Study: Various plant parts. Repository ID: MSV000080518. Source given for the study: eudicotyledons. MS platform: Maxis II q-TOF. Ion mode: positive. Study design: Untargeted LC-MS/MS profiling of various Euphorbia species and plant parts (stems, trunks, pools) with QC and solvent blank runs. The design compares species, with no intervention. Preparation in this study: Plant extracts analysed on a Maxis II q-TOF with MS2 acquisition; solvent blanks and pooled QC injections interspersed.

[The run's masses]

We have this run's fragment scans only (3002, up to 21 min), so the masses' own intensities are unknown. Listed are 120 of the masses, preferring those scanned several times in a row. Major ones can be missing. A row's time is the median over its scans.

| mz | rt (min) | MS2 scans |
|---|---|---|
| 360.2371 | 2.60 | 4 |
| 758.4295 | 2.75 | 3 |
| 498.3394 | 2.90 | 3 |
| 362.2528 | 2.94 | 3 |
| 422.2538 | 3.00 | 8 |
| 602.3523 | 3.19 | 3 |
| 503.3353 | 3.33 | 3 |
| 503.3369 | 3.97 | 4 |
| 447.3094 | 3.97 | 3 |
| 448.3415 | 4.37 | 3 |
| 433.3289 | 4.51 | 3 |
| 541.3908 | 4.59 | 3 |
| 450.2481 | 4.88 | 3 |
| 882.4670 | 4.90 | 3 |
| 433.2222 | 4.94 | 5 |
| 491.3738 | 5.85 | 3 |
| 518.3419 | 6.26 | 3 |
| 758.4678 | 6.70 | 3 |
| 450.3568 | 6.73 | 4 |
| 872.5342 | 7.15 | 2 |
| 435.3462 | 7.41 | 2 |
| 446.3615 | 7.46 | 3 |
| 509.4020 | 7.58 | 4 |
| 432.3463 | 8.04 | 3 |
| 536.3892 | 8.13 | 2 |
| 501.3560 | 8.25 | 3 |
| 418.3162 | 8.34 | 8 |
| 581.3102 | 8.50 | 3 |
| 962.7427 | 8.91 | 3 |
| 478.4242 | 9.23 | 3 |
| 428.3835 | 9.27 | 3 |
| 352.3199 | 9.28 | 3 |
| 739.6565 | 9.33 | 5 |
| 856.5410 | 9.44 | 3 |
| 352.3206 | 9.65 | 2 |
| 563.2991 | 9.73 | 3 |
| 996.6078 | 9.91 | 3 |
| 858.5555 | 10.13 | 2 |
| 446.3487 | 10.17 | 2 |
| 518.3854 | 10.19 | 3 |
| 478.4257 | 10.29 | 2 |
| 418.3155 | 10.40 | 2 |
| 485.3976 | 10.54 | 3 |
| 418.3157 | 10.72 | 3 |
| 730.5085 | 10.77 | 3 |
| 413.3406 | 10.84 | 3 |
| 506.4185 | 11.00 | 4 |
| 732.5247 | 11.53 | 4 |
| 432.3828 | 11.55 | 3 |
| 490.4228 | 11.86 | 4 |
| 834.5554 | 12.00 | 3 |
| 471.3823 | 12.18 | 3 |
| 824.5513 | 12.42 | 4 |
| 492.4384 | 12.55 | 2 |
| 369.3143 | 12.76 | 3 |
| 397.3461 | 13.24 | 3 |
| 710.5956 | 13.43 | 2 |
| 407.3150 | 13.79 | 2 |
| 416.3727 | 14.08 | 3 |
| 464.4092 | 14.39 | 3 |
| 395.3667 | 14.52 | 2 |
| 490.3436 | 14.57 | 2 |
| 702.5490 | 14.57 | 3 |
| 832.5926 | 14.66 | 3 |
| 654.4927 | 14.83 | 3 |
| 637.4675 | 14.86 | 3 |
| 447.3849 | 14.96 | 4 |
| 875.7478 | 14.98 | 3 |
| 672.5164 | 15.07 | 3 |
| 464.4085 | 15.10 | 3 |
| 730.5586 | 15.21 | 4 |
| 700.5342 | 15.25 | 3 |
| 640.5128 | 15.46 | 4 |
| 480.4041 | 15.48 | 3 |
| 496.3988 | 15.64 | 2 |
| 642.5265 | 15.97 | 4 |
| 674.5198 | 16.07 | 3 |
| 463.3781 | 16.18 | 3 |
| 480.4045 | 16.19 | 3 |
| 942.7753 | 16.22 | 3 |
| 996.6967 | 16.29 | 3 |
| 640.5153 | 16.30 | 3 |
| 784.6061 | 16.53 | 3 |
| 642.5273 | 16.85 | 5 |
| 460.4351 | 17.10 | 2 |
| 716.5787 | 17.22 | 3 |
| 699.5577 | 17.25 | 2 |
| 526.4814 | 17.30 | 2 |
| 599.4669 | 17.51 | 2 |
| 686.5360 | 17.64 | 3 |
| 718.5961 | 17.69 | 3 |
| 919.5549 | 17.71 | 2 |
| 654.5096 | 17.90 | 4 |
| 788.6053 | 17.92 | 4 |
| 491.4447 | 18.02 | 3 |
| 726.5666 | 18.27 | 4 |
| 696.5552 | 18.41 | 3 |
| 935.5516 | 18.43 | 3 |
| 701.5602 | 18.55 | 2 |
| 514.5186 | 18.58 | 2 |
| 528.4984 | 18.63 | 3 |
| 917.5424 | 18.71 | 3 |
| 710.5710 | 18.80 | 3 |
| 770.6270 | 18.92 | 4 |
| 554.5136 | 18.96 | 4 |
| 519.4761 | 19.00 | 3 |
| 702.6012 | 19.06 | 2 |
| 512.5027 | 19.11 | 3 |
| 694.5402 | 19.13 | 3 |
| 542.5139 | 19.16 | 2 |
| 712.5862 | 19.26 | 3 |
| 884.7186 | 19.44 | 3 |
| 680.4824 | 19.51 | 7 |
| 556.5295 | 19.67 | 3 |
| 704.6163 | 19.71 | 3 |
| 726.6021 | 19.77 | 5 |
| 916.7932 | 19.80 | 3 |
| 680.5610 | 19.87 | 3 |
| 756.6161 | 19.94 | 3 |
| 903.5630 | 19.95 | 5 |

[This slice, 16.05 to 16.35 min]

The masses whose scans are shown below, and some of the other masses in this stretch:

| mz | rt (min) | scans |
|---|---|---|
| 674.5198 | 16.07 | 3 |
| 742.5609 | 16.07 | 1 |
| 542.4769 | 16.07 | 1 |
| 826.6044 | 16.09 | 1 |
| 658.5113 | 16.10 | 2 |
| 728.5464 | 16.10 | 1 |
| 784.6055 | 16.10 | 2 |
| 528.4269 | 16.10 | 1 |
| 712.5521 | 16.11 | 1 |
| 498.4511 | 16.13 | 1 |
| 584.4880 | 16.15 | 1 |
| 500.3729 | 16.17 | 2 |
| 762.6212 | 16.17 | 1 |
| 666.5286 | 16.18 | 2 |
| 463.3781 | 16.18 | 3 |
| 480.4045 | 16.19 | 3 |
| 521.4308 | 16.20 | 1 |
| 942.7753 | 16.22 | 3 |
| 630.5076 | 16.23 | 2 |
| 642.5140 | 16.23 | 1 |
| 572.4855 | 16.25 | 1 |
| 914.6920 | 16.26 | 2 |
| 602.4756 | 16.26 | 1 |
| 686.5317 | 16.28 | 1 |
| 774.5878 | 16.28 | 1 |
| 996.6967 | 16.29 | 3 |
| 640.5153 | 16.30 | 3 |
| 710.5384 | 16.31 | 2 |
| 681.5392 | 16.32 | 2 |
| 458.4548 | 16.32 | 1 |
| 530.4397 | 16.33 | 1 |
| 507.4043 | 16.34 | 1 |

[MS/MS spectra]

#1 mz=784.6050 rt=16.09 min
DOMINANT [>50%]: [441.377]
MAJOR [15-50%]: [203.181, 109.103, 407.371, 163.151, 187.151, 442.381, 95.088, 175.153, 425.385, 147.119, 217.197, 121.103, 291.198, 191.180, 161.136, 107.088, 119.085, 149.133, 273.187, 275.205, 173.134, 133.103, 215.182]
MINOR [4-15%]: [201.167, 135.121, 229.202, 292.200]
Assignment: Ion formula probably C48H82NO7+. Much of the strong signal is not assigned to this ion.

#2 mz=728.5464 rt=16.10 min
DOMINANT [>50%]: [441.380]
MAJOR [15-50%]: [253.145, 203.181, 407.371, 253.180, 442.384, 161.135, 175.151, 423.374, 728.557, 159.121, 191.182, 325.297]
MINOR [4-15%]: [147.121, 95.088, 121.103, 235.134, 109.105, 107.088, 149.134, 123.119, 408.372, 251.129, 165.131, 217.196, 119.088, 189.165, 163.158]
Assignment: No annotation.

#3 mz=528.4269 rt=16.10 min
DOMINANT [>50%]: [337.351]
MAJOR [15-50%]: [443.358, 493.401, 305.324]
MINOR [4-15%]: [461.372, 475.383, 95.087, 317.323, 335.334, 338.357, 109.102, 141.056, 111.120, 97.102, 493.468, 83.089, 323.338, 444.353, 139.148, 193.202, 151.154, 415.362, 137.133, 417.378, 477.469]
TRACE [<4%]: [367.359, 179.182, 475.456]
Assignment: Fragments with one fitting formula: 139.148 C10H19+, 109.102 C8H13+, 97.102 C7H13+.

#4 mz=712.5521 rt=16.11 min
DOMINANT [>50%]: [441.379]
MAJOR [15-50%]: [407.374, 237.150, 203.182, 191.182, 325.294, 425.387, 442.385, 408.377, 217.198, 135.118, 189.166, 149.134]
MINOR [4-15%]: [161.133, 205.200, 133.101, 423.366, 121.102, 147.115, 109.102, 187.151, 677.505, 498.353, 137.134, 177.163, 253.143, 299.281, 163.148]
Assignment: Ion formula probably C44H74NO6+. (p = 0.80).
Peak formulas, by exact mass:
- 677.505: C44H69O5+ loss of H2O + NH3
- 498.353: C31H48NO4+
- 442.385: C26H52NO4+
- 423.366: C30H47O+
- 253.143: C14H21O4+
- 237.150: C14H21O3+
- 177.163: C13H21+
- 109.102: C8H13+

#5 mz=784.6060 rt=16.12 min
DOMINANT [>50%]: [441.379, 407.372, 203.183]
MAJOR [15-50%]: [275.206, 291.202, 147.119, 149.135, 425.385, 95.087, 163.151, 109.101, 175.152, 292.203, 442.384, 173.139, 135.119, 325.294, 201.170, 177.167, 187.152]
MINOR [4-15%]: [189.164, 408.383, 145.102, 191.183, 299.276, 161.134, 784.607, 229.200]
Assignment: Ion formula probably C48H82NO7+. (p = 0.77).
Peak formulas, by exact mass:
- 784.607: C48H82NO7+ precursor
- 408.383: C26H50NO2+
- 299.276: C22H35+
- 292.203: C21H26N+
- 189.164: C14H21+
- 145.102: C11H13+
- 109.101: C8H13+
- 95.087: C7H11+

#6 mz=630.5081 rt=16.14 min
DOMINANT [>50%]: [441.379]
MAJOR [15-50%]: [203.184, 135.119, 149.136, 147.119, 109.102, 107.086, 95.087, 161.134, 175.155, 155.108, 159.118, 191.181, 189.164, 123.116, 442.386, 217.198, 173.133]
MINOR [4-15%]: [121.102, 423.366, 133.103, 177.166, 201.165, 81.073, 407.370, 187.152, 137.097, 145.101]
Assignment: Ion formula probably C39H68NO5+. (p = 0.57).
Peak formulas, by exact mass:
- 442.386: C26H52NO4+
- 407.370: C30H47+
- 201.165: C15H21+
- 191.181: C14H23+
- 189.164: C14H21+
- 173.133: C13H17+
- 155.108: C9H15O2+
- 145.101: C11H13+
- 137.097: C9H13O+
- 109.102: C8H13+
- 107.086: C8H11+
- 95.087: C7H11+

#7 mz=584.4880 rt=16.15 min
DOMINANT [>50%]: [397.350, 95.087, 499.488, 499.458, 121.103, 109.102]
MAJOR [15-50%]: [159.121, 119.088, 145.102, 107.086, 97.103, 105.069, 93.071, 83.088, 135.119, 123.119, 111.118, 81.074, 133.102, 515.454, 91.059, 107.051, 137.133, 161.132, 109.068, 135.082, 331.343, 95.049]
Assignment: Fragments with one fitting formula: 137.133 C10H17+, 111.118 C8H15+, 109.102 C8H13+, 107.086 C8H11+, 95.087 C7H11+, 93.071 C7H9+.

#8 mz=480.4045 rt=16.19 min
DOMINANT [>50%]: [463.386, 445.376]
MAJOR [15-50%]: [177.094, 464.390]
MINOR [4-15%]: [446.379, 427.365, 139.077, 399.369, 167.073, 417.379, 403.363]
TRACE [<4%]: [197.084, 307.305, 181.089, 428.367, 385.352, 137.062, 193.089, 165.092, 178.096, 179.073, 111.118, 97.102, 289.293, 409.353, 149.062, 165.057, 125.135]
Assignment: Ion formula probably C29H54NO4+. A better scan would help confirm this. Much of the strong signal is not assigned to this ion.

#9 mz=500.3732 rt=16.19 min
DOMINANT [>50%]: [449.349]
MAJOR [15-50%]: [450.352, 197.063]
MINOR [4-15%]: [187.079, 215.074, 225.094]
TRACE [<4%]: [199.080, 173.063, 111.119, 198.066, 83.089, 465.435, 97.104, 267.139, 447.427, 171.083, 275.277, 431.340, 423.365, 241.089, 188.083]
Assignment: Ion formula probably C31H50NO4+. (p = 0.55)

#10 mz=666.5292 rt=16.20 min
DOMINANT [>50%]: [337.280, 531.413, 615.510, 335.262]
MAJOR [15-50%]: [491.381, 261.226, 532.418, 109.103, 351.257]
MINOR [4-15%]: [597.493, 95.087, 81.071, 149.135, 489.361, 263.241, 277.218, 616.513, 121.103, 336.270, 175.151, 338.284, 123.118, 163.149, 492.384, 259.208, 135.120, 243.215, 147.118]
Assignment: Ion formula probably C39H72NO7+. (p = 0.74).
Peak formulas, by exact mass:
- 277.218: C18H29O2+
- 259.208: C18H27O+
- 109.103: C8H13+
- 95.087: C7H11+
- 81.071: C6H9+

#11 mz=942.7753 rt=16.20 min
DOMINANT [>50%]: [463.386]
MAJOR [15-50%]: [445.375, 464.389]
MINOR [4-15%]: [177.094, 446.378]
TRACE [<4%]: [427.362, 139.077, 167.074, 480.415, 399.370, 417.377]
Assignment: C58H104NO8+; most likely C29H50O4 as [2M+NH4]+. No structure assigned. Another ion of the same compound would help confirm this. (p = 0.78)

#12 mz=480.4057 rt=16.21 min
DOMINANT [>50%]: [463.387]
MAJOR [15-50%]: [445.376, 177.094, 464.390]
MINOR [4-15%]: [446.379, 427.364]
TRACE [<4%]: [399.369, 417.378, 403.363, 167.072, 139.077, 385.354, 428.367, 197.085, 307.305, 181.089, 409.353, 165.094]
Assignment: Comes out with scan 11, and together they fit one molecule, C29H50O4, as [2M+NH4]+ there and [M+NH4]+ here. The ion is then C29H54NO4+.

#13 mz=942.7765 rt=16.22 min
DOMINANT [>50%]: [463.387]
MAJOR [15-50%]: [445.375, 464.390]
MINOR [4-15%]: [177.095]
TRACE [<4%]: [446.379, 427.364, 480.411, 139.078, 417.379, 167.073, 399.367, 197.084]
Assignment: C58H104NO8+; most likely C29H50O4 as [2M+NH4]+. No structure assigned. Another ion of the same compound would help confirm this. (p = 0.70)

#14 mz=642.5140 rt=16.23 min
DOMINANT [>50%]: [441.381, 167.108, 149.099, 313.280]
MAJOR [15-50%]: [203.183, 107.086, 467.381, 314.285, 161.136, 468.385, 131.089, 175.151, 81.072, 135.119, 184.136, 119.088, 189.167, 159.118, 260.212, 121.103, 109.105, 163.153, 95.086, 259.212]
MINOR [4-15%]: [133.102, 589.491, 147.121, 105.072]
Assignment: Fragments with one fitting formula: 107.086 C8H11+.

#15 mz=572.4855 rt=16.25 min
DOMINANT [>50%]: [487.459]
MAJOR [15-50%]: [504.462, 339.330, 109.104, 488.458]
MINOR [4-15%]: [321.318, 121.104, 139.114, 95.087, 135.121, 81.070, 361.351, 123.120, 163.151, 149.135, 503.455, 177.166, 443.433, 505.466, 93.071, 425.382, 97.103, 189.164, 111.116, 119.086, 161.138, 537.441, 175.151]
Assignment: Fragments with one fitting formula: 111.116 C8H15+, 93.071 C7H9+, 81.070 C6H9+.

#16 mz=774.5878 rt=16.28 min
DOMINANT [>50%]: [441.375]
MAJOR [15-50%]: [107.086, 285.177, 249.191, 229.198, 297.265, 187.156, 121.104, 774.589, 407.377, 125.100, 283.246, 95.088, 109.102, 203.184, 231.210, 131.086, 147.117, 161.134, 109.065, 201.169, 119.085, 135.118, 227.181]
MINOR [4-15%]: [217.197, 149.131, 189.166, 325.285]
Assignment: Fragments with one fitting formula: 109.102 C8H13+, 107.086 C8H11+.

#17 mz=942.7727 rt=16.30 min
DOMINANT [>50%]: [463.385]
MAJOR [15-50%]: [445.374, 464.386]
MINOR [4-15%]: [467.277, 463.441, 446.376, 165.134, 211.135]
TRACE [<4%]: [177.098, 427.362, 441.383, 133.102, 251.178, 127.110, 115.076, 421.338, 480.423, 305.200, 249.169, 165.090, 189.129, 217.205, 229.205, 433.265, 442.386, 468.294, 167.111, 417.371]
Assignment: Ion formula probably C58H104NO8+. Another ion of the same compound would help confirm this. (p = 0.72)

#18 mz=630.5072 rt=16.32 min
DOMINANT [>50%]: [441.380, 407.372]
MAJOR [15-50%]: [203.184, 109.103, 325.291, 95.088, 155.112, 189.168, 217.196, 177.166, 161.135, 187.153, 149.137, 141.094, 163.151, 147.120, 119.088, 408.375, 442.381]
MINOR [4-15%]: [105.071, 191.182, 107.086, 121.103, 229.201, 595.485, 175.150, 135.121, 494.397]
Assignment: Fragments with one fitting formula: 109.103 C8H13+, 107.086 C8H11+.

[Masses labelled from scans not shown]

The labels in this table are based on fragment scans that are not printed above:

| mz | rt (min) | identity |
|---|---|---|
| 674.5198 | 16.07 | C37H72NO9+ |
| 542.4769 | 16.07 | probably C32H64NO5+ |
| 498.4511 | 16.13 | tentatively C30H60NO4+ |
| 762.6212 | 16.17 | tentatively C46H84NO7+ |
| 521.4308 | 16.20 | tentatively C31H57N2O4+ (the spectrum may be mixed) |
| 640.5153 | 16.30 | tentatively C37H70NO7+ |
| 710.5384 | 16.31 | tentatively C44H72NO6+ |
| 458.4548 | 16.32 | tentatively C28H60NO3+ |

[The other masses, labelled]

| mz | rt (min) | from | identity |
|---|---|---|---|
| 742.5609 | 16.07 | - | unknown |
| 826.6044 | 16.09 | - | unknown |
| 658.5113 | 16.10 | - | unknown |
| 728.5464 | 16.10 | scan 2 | unknown |
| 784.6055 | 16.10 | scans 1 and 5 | tentatively C48H82NO7+ (the spectrum may be mixed) |
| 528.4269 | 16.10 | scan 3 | unknown |
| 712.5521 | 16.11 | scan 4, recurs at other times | tentatively C44H74NO6+ (perhaps background, or a peak's tail) |
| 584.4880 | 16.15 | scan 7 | unknown |
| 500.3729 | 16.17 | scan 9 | tentatively C31H50NO4+ |
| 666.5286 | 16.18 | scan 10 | tentatively C39H72NO7+ |
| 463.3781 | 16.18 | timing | probably [M+H]+ of the molecule that gives 942.7753 (C29H50O4) |
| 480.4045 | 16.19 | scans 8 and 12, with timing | probably [M+NH4]+ of the molecule that gives 942.7753 (C29H50O4) |
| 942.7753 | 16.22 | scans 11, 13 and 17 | probably C29H50O4 [2M+NH4]+ |
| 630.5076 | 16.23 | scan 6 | tentatively C39H68NO5+ |
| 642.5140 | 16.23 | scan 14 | unknown |
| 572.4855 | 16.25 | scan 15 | unknown |
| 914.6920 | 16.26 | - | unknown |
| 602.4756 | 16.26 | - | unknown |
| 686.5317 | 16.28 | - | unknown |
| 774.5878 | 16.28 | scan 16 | unknown |
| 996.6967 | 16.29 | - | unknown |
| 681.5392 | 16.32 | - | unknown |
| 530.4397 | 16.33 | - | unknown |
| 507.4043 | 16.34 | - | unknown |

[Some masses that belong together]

- At 16.22 min, 3 masses probably come from one molecule, C29H50O4: 942.7753 [2M+NH4]+, 463.3781 [M+H]+ and 480.4045 [M+NH4]+.